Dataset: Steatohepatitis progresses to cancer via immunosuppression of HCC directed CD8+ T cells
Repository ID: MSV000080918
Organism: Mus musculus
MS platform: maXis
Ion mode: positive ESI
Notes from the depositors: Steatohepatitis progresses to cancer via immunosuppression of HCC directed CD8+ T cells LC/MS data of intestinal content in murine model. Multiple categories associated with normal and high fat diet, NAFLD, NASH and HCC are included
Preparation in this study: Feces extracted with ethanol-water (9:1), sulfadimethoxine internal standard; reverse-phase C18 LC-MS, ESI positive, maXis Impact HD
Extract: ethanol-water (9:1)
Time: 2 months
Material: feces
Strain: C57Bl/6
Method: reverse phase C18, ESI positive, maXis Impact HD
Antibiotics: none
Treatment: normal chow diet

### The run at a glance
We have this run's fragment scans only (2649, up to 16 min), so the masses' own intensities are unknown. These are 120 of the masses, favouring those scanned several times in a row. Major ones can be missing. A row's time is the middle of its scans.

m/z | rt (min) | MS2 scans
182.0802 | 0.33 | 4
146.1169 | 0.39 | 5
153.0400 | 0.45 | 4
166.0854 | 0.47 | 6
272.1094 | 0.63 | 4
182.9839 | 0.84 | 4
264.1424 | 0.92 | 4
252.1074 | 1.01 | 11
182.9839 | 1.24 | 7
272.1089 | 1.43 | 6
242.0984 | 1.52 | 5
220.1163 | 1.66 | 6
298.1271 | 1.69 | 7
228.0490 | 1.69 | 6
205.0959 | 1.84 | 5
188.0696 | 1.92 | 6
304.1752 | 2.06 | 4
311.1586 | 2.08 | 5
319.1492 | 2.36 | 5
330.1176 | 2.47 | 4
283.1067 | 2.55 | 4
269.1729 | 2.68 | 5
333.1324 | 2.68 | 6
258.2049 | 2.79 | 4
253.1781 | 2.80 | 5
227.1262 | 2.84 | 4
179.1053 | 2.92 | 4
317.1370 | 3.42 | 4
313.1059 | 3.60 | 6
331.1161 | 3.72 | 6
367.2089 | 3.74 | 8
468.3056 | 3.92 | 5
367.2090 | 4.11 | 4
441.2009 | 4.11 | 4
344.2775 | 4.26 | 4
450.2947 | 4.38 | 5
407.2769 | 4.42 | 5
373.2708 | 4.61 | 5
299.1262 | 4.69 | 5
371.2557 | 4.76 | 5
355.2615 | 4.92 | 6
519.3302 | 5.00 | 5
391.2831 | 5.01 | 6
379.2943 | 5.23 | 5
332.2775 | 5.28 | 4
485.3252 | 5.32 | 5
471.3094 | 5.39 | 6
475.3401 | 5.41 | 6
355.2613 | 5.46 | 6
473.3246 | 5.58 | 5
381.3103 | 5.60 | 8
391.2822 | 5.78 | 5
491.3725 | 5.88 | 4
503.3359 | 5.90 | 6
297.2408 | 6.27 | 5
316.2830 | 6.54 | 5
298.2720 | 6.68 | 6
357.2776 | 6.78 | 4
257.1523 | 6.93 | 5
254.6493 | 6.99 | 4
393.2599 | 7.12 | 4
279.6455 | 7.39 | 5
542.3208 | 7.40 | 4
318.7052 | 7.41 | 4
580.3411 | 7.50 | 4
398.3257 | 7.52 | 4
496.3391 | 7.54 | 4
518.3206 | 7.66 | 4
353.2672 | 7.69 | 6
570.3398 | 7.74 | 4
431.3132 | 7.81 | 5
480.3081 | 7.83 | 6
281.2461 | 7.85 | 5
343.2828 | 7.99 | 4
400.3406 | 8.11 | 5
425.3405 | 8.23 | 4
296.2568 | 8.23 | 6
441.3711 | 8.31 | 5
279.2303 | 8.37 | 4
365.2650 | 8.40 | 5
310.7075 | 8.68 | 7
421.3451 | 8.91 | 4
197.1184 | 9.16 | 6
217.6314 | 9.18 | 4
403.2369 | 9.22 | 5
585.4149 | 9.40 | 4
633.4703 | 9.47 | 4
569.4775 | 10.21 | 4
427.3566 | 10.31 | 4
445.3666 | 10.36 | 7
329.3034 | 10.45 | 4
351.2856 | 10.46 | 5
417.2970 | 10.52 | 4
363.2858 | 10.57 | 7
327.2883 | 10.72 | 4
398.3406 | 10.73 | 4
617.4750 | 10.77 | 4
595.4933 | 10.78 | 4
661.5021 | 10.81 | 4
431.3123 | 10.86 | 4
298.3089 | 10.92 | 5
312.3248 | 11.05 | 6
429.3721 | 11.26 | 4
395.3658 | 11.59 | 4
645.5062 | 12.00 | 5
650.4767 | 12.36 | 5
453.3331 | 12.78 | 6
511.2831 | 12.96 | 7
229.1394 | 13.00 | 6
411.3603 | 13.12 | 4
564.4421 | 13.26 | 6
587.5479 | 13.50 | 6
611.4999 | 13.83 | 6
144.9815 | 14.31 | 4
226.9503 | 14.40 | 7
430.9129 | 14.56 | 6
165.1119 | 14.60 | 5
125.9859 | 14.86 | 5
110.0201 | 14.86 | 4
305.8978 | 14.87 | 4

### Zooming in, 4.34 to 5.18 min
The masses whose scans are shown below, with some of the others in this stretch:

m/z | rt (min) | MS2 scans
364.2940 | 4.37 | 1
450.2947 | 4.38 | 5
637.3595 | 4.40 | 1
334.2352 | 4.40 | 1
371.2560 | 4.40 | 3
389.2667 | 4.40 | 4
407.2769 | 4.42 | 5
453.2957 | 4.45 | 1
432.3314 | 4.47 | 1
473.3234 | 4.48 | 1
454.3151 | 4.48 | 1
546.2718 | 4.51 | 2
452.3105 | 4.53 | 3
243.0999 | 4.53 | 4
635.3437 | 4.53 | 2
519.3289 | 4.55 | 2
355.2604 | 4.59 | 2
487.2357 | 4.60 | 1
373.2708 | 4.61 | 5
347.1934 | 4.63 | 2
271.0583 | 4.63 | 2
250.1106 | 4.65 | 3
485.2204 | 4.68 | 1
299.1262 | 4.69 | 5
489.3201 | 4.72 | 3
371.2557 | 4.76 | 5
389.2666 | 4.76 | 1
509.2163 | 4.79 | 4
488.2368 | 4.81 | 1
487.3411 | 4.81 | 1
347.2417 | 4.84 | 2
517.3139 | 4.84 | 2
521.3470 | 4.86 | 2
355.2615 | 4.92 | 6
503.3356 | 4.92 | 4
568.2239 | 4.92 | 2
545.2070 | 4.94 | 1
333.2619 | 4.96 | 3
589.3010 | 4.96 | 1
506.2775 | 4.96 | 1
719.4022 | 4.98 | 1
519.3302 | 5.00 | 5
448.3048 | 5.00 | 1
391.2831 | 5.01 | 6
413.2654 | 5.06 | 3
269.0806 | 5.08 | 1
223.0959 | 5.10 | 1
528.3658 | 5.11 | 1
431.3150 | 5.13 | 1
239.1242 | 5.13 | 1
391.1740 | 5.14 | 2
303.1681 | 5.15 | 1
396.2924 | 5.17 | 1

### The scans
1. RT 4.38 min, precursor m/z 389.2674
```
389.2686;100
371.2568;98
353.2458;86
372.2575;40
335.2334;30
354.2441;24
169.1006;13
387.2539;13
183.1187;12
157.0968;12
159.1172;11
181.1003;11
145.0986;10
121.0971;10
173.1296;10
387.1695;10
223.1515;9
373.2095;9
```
The ion is C24H37O4+. Likely class: Steroids and steroid derivatives.
Annotated peaks:
159.1172 C12H15+
169.1006 C13H13+
181.1003 C14H13+
335.2334 C24H31O+ loss of 3 H2O
353.2458 C24H33O2+ loss of 2 H2O
371.2568 C24H35O3+ loss of H2O
389.2686 C24H37O4+ precursor
Possible structures (probability):
3beta-Hydroxy-11-oxo-5beta-chol-8-en-24-oic Acid, CC(CCC(=O)O)C1CCC2C3=C(C(=O)CC21C)C1(C)CCC(O)CC1CC3 as [M+H]+, p=4%
3,12-Diketocholanic acid, CC(CCC(=O)O)C1CCC2C3CCC4CC(=O)CCC4(C)C3CC(=O)C12C as [M+H]+, p=4%
3beta,7alpha,12alpha-Trihydroxychol-5-en-24-oic Acid, CC(CCC(=O)O)C1CCC2C3C(O)C=C4CC(O)CCC4(C)C3CC(O)C12C as [M+H-H2O]+, p=3%
none of these, p=89%

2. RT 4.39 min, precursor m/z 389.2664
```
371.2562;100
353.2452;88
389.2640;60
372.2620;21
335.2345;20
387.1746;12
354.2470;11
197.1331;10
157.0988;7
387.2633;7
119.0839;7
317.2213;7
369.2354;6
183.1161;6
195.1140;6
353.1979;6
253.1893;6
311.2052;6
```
The ion is C24H37O4+. Likely class: Steroids and steroid derivatives.
Annotated peaks:
119.0839 C9H11+
183.1161 C14H15+
195.1140 C15H15+
197.1331 C15H17+ loss of C9H20O4
335.2345 C24H31O+ loss of 3 H2O
353.2452 C24H33O2+ loss of 2 H2O
371.2562 C24H35O3+ loss of H2O
389.2640 C24H37O4+ precursor

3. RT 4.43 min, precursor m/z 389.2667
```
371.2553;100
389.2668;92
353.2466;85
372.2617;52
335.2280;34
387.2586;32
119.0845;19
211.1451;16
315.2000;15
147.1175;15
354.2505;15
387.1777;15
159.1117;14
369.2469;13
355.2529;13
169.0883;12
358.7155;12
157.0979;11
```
The ion is C24H37O4+.
Annotated peaks:
119.0845 C9H11+
147.1175 C11H15+
211.1451 C16H19+ loss of C8H18O4
353.2466 C24H33O2+ loss of 2 H2O
371.2553 C24H35O3+ loss of H2O
389.2668 C24H37O4+ precursor
Possible structures (probability):
3,12-Diketocholanic acid, CC(CCC(=O)O)C1CCC2C3CCC4CC(=O)CCC4(C)C3CC(=O)C12C as [M+H]+, p=7%
CC(CCC(=O)O)C1CCC2C3C(O)C(O)C4CC(O)CCC4(C)C3CC(O)C12C as [M+H-2H2O]+, p=6%
3beta,7alpha,12alpha-Trihydroxychol-5-en-24-oic Acid, CC(CCC(=O)O)C1CCC2C3C(O)C=C4CC(O)CCC4(C)C3CC(O)C12C as [M+H-H2O]+, p=4%
none of these, p=83%

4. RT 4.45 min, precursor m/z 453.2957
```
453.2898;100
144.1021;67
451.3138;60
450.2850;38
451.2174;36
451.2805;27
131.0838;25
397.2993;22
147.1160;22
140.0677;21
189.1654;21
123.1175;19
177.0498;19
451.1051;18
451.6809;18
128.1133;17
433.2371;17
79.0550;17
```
Low-mass fragments fit 123.1175 C9H15+, 79.0550 C6H7+. No confident formula. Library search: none.

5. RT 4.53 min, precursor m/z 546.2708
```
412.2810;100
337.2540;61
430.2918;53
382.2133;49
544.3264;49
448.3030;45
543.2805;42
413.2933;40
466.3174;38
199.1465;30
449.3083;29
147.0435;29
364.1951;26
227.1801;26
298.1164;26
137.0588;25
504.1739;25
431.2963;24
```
Ion formula probably C26H44NO9S+.
Annotated peaks:
137.0588 C8H9O2+
147.0435 C9H7O2+
199.1465 C15H19+
448.3030 C26H42NO5+ loss of H2O4S
466.3174 C26H44NO6+ loss of SO3
Possible structures for C26H43NO9S [M+H]+ (probability):
CC(CCC(=O)NCC(=O)O)C1CCC2C3C(OS(=O)(=O)O)CC4CC(O)CCC4(C)C3CC(O)C12C, p=20%
CC(CCC(=O)NCC(=O)O)C1CCC2C3C(O)CC4CC(OS(=O)(=O)O)CCC4(C)C3CC(O)C12C, p=7%
Cholane glycine derivative, CC(CCC(=O)NCC(=O)O)C1CCC2C3C(O)CC4CC(O)CCC4(C)C3CC(OS(=O)(=O)O)C12C, p=3%
none of these, p=70%

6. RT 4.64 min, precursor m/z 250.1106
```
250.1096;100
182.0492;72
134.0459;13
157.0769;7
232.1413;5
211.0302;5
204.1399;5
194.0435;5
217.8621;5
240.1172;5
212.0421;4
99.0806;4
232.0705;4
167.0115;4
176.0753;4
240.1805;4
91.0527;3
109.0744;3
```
Ion formula probably C11H16N5S+.
Annotated peaks:
91.0527 C7H7+ loss of C4H9N5S
109.0744 C6H9N2+ loss of C5H7N3S
134.0459 C5H4N5+ loss of C6H12S
182.0492 C6H8N5S+ loss of C5H8
250.1096 C11H16N5S+ precursor
Possible structures for C11H15N5S [M+H]+ (probability):
N-(3-methylbut-2-enyl)-2-methylsulfanyl-7H-purin-6-amine, CSc1nc(NCC=C(C)C)c2[nH]cnc2n1, p=18%
none of these, p=82%

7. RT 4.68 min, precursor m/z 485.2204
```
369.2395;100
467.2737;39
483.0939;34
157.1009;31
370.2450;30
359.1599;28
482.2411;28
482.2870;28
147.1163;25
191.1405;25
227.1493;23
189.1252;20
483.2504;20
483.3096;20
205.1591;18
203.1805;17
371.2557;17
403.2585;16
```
Ion formula probably C24H37O8S+. A better scan would help confirm this. Much of the strong signal is not assigned to this ion.

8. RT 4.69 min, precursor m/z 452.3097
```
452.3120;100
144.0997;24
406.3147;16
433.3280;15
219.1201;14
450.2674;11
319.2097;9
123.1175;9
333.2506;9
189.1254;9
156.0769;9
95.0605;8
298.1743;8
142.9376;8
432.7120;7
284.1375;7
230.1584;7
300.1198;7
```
Ion formula probably C24H42N3O5+. A better scan would help confirm this.
Annotated peaks:
95.0605 C5H7N2+
123.1175 C9H15+
144.0997 C7H14NO2+
156.0769 C6H10N3O2+
189.1254 C13H17O+
298.1743 C14H24N3O4+ loss of C10H18O
333.2506 C20H33N2O2+ loss of C4H9NO3
452.3120 C24H42N3O5+ precursor

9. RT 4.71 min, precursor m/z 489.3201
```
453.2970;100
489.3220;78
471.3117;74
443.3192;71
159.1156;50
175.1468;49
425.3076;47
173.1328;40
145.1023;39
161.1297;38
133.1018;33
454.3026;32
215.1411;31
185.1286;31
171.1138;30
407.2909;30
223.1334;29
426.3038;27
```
The ion is C29H45O6+.
Annotated peaks:
133.1018 C10H13+
159.1156 C12H15+
173.1328 C13H17+
175.1468 C13H19+
215.1411 C15H19O+
223.1334 C13H19O3+
407.2909 C28H39O2+
453.2970 C29H41O4+ loss of 2 H2O
471.3117 C29H43O5+ loss of H2O
489.3220 C29H45O6+ precursor
Possible structures for C29H44O6 [M+H]+ (probability):
CC1(C)CCC2(C(=O)O)CCC3=C(CCC4C3(C)CCC3C4(C)CC(O)C(O)C3(C)C(=O)O)C2C1, p=12%
none of these, p=88%

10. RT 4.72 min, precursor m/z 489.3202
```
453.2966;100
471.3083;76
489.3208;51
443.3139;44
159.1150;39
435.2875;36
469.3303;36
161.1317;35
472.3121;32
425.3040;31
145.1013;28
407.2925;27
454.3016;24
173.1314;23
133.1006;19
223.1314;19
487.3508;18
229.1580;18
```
The ion is C29H45O6+.
Annotated peaks:
133.1006 C10H13+
145.1013 C11H13+
159.1150 C12H15+
161.1317 C12H17+
173.1314 C13H17+
223.1314 C13H19O3+
229.1580 C16H21O+
407.2925 C28H39O2+
425.3040 C28H41O3+ loss of CH2O2 + H2O
435.2875 C29H39O3+ loss of 3 H2O
443.3139 C28H43O4+ loss of CH2O2
453.2966 C29H41O4+ loss of 2 H2O
471.3083 C29H43O5+ loss of H2O
489.3208 C29H45O6+ precursor

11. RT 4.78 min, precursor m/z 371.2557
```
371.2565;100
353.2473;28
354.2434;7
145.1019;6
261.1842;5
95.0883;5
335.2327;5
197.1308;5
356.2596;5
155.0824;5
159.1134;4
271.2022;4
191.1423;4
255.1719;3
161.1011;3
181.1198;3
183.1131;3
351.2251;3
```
The ion is C24H35O3+.
Annotated peaks:
145.1019 C11H13+
181.1198 C11H17O2+ loss of C13H18O
191.1423 C13H19O+ loss of C11H16O2
197.1308 C15H17+ loss of C9H18O3
255.1719 C18H23O+ loss of C6H12O2
261.1842 C17H25O2+ loss of C7H10O
271.2022 C19H27O+ loss of C5H8O2
335.2327 C24H31O+ loss of 2 H2O
353.2473 C24H33O2+ loss of H2O
371.2565 C24H35O3+ precursor

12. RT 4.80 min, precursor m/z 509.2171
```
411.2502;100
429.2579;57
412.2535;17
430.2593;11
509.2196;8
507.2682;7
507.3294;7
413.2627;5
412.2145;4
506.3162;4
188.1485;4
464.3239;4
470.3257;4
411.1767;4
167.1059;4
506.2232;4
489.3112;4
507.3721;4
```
Likely formula C24H38O8S ([M+Na]+, ion C24H38NaO8S+). Likely class: Steroids and steroid derivatives.
Annotated peaks:
411.2502 C24H36NaO4+ loss of H2O4S
413.2627 C24H38NaO4+ loss of O4S
429.2579 C24H38NaO5+ loss of SO3
509.2196 C24H38NaO8S+ precursor
Possible structures for C24H38O8S [M+Na]+ (probability):
CC(CCC(=O)O)C1CCC2C3C(O)CC4CC(OS(=O)(=O)O)CCC4(C)C3CC(=O)C12C (in silico), p=13%
CC(CCC(=O)O)C1CCC2C3C(OS(=O)(=O)O)CC4CC(=O)CCC4(C)C3CC(O)C12C, p=13%
CC(CCC(=O)O)C1CCC2C3C(=O)CC4CC(O)CCC4(C)C3CC(OS(=O)(=O)O)C12C (in silico), p=3%
none of these, p=71%

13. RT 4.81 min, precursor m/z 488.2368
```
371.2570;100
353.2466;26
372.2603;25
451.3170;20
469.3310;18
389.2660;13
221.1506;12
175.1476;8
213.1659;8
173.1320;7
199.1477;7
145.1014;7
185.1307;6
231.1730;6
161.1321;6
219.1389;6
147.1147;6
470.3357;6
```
Low-mass fragments fit 173.1320 C13H17+, 161.1321 C12H17+, 145.1014 C11H13+. No confident formula. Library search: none.

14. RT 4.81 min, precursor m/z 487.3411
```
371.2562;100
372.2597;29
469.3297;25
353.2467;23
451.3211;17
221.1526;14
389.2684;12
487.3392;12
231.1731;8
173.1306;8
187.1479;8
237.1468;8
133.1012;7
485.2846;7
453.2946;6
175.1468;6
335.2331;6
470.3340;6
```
Ion formula probably C30H47O5+. A better scan would help confirm this.
Annotated peaks:
133.1012 C10H13+
173.1306 C13H17+
175.1468 C13H19+
187.1479 C14H19+
221.1526 C14H21O2+
231.1731 C16H23O+
237.1468 C14H21O3+
353.2467 C24H33O2+ loss of C6H14O3
371.2562 C24H35O3+ loss of C6H12O2
389.2684 C24H37O4+ loss of C6H10O
451.3211 C30H43O3+ loss of 2 H2O
453.2946 C29H41O4+
469.3297 C30H45O4+ loss of H2O
487.3392 C30H47O5+ precursor

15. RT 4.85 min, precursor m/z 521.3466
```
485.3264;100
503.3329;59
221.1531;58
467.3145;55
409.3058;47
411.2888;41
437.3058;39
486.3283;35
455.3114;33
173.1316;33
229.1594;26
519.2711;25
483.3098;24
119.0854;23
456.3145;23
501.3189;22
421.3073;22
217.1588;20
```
Likely formula C30H48O7 ([M+H]+, ion C30H49O7+).
Annotated peaks:
119.0854 C9H11+
173.1316 C13H17+
217.1588 C15H21O+
221.1531 C14H21O2+
229.1594 C16H21O+
409.3058 C28H41O2+
411.2888 C27H39O3+
421.3073 C29H41O2+
437.3058 C29H41O3+
455.3114 C29H43O4+
467.3145 C30H43O4+ loss of 3 H2O
485.3264 C30H45O5+ loss of 2 H2O
503.3329 C30H47O6+ loss of H2O
Possible structures for C30H48O7 [M+H]+ (probability):
Platicodigenin, CC1(C)CCC2(C(=O)O)C(O)CC3(C)C(=CCC4C5(C)CC(O)C(O)C(CO)(CO)C5CCC43C)C2C1, p=21%
CC1CCC23CCC4(C)C5(C)CCC6C(C)(CC(O)C(O)C6(CO)CO)C5CC(O)C4(OC2=O)C3C1C, p=3%
none of these, p=76%

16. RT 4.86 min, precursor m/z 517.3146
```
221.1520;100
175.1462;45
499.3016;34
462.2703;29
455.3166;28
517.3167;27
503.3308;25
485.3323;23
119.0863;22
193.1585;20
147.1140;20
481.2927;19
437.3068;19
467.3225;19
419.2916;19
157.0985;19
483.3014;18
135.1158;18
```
The ion is C30H45O7+.
Annotated peaks:
119.0863 C9H11+
135.1158 C10H15+
175.1462 C13H19+
193.1585 C13H21O+
221.1520 C14H21O2+
419.2916 C29H39O2+
437.3068 C29H41O3+ loss of CH4O4
455.3166 C29H43O4+ loss of CH2O3
481.2927 C30H41O5+ loss of 2 H2O
499.3016 C30H43O6+ loss of H2O
517.3167 C30H45O7+ precursor

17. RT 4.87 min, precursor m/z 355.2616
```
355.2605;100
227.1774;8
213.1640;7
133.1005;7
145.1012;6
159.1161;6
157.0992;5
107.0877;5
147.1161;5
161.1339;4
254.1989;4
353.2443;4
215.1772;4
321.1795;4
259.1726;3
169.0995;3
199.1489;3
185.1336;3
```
The ion is C24H35O2+.
Annotated peaks:
133.1005 C10H13+
145.1012 C11H13+
147.1161 C11H15+
157.0992 C12H13+ loss of C12H22O2
159.1161 C12H15+ loss of C12H20O2
169.0995 C13H13+ loss of C11H22O2
199.1489 C15H19+ loss of C9H16O2
213.1640 C16H21+ loss of C8H14O2
215.1772 C16H23+ loss of C8H12O2
227.1774 C17H23+ loss of C7H12O2
355.2605 C24H35O2+ precursor

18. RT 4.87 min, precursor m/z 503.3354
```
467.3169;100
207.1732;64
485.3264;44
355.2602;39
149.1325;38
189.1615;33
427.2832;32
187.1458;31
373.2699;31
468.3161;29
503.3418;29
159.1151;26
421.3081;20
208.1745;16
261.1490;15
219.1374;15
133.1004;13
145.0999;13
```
Appears at about the same time as scan 15, and together they fit one molecule, C30H48O7, as [M+H]+ there and [M+H-H2O]+ here. So this ion is probably C30H47O6+.
Annotated peaks:
133.1004 C10H13+
145.0999 C11H13+
149.1325 C11H17+
159.1151 C12H15+
187.1458 C14H19+
189.1615 C14H21+
207.1732 C14H23O+
219.1374 C14H19O2+
261.1490 C16H21O3+
355.2602 C24H35O2+ loss of C6H12O4
373.2699 C24H37O3+ loss of C6H10O3
421.3081 C29H41O2+
427.2832 C27H39O4+ loss of C3H8O2
467.3169 C30H43O4+ loss of 2 H2O
485.3264 C30H45O5+ loss of H2O

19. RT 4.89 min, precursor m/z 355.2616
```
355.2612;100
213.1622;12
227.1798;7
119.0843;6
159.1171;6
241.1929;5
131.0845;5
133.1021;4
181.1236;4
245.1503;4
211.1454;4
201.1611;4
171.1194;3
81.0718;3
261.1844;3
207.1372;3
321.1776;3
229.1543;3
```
The ion is C24H35O2+.
Annotated peaks:
119.0843 C9H11+
131.0845 C10H11+
133.1021 C10H13+
159.1171 C12H15+ loss of C12H20O2
201.1611 C15H21+ loss of C9H14O2
207.1372 C13H19O2+ loss of C11H16
211.1454 C16H19+ loss of C8H16O2
213.1622 C16H21+ loss of C8H14O2
227.1798 C17H23+ loss of C7H12O2
241.1929 C18H25+ loss of C6H10O2
245.1503 C16H21O2+ loss of C8H14
261.1844 C17H25O2+ loss of C7H10
355.2612 C24H35O2+ precursor

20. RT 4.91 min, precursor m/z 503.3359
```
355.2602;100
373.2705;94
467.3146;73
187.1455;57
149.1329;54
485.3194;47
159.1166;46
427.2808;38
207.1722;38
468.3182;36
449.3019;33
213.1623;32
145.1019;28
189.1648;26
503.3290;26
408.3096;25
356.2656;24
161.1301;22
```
Comes out with scan 15, and the two masses fit one molecule, C30H48O7, as [M+H]+ there and [M+H-H2O]+ here. That would make the ion C30H47O6+.
Annotated peaks:
145.1019 C11H13+
149.1329 C11H17+
159.1166 C12H15+
161.1301 C12H17+
187.1455 C14H19+
207.1722 C14H23O+
213.1623 C16H21+
355.2602 C24H35O2+ loss of C6H12O4
373.2705 C24H37O3+ loss of C6H10O3
427.2808 C27H39O4+ loss of C3H8O2
449.3019 C30H41O3+ loss of 3 H2O
467.3146 C30H43O4+ loss of 2 H2O
485.3194 C30H45O5+ loss of H2O
503.3290 C30H47O6+ precursor

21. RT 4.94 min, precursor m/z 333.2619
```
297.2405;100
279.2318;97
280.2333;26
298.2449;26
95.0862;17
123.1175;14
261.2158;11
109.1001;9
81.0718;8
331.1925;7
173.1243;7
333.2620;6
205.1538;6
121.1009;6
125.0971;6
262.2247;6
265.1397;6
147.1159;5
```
Likely formula C18H36O5 ([M+H]+, ion C18H37O5+). Likely class: Fatty Acyls.
Annotated peaks:
95.0862 C7H11+
109.1001 C8H13+
121.1009 C9H13+
123.1175 C9H15+
147.1159 C11H15+
279.2318 C18H31O2+ loss of 3 H2O
297.2405 C18H33O3+ loss of 2 H2O
333.2620 C18H37O5+ precursor

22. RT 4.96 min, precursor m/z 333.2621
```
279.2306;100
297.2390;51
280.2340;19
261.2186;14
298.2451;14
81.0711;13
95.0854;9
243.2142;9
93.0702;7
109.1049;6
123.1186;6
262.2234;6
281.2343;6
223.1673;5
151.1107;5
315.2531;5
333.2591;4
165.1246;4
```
Likely formula C18H36O5 ([M+H]+, ion C18H37O5+). Likely class: Fatty Acyls.
Annotated peaks:
93.0702 C7H9+
95.0854 C7H11+
151.1107 C10H15O+
261.2186 C18H29O+
279.2306 C18H31O2+ loss of 3 H2O
297.2390 C18H33O3+ loss of 2 H2O
315.2531 C18H35O4+ loss of H2O
333.2591 C18H37O5+ precursor

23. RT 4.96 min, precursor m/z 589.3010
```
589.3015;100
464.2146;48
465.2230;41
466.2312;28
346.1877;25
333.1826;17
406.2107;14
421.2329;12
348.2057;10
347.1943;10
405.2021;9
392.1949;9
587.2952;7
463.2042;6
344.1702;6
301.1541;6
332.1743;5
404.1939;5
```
Likely formula C33H40N4O6 ([M+H]+, ion C33H41N4O6+). Likely class: Tetrapyrroles and derivatives.
Annotated peaks:
301.1541 C17H21N2O3+
332.1743 C21H22N3O+
333.1826 C23H25O2+
346.1877 C22H24N3O+
347.1943 C19H27N2O4+
348.2057 C22H26N3O+
392.1949 C23H26N3O3+ loss of C10H15NO3
404.1939 C24H26N3O3+ loss of C9H15NO3
464.2146 C26H30N3O5+ loss of C7H11NO
465.2230 C28H33O6+ loss of C5H8N4
589.3015 C33H41N4O6+ precursor
Possible structures for C33H40N4O6 [M+H]+ (probability):
CC=C1C(=CC2=NC(=Cc3[nH]c(CC4NC(=O)C(CC)=C4C)c(C)c3CCC(=O)O)C(CCC(=O)O)=C2C)NC(=O)C1C (in silico), p=13%
none of these, p=87%

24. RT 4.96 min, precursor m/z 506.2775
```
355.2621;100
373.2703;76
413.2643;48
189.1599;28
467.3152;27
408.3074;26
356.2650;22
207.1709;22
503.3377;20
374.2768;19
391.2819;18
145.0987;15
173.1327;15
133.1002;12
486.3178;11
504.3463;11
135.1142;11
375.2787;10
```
Ion formula probably C24H44NO8S+. A better scan would help confirm this.

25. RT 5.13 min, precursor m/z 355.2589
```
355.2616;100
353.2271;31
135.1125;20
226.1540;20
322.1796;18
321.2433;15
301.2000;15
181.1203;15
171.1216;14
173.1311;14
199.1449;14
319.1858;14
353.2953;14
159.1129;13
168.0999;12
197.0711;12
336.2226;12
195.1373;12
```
Ion formula probably C24H35O2+. A better scan would help confirm this. Much of the strong signal is not assigned to this ion.

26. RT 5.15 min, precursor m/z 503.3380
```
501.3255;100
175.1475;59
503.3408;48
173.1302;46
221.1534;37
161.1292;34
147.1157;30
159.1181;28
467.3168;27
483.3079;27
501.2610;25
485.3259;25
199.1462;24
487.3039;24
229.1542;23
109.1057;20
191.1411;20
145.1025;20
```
This mass peaks at the same time as that of scan 15, and the two masses fit one molecule, C30H48O7, as [M+H]+ there and [M+H-H2O]+ here. So this ion is probably C30H47O6+.

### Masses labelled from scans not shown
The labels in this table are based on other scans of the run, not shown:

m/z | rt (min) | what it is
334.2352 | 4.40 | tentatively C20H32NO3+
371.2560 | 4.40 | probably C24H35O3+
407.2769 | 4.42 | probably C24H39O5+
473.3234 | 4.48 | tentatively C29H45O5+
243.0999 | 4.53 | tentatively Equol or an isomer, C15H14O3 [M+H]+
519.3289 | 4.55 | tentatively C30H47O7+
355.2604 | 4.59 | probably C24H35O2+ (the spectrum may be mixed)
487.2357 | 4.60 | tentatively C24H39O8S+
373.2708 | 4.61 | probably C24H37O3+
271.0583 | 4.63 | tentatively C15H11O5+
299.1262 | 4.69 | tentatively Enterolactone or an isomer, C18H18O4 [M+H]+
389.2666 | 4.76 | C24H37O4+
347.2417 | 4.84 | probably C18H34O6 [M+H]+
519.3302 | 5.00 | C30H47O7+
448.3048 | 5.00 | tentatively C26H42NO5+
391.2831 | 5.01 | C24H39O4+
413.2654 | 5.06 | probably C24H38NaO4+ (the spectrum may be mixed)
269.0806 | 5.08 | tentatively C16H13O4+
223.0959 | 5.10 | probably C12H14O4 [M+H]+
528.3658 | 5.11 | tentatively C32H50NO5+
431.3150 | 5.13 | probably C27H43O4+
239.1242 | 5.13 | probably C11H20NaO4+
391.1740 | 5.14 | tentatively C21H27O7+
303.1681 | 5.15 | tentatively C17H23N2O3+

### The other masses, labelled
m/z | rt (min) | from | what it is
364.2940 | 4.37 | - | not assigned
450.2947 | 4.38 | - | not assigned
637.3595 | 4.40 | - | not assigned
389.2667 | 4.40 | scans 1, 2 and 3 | C24H37O4+
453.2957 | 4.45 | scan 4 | not assigned
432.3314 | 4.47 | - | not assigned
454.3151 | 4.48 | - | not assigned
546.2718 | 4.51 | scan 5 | tentatively C26H44NO9S+
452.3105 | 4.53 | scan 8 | tentatively C24H42N3O5+
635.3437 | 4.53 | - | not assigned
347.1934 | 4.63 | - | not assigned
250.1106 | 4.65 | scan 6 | tentatively C11H16N5S+
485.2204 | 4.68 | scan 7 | tentatively C24H37O8S+ (the spectrum may be mixed)
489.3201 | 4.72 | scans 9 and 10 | C29H45O6+
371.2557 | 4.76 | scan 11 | C24H35O3+
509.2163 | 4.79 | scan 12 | probably C24H38O8S [M+Na]+
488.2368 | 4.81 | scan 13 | not assigned
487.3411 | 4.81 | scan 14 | tentatively C30H47O5+
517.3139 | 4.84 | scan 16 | C30H45O7+
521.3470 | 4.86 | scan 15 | probably C30H48O7 [M+H]+
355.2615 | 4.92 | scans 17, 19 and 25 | C24H35O2+
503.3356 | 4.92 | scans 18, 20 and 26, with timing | probably [M+H-H2O]+ of the molecule that gives 521.3470 (C30H48O7)
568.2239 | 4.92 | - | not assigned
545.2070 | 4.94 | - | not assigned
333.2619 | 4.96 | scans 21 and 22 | probably C18H36O5 [M+H]+
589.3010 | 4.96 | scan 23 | probably C33H40N4O6 [M+H]+
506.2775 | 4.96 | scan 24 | tentatively C24H44NO8S+
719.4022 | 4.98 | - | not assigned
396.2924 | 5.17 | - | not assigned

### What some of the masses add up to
- At 4.86 min, 2 masses probably come from one molecule, C30H48O7: 521.3470 [M+H]+ and 503.3356 [M+H-H2O]+.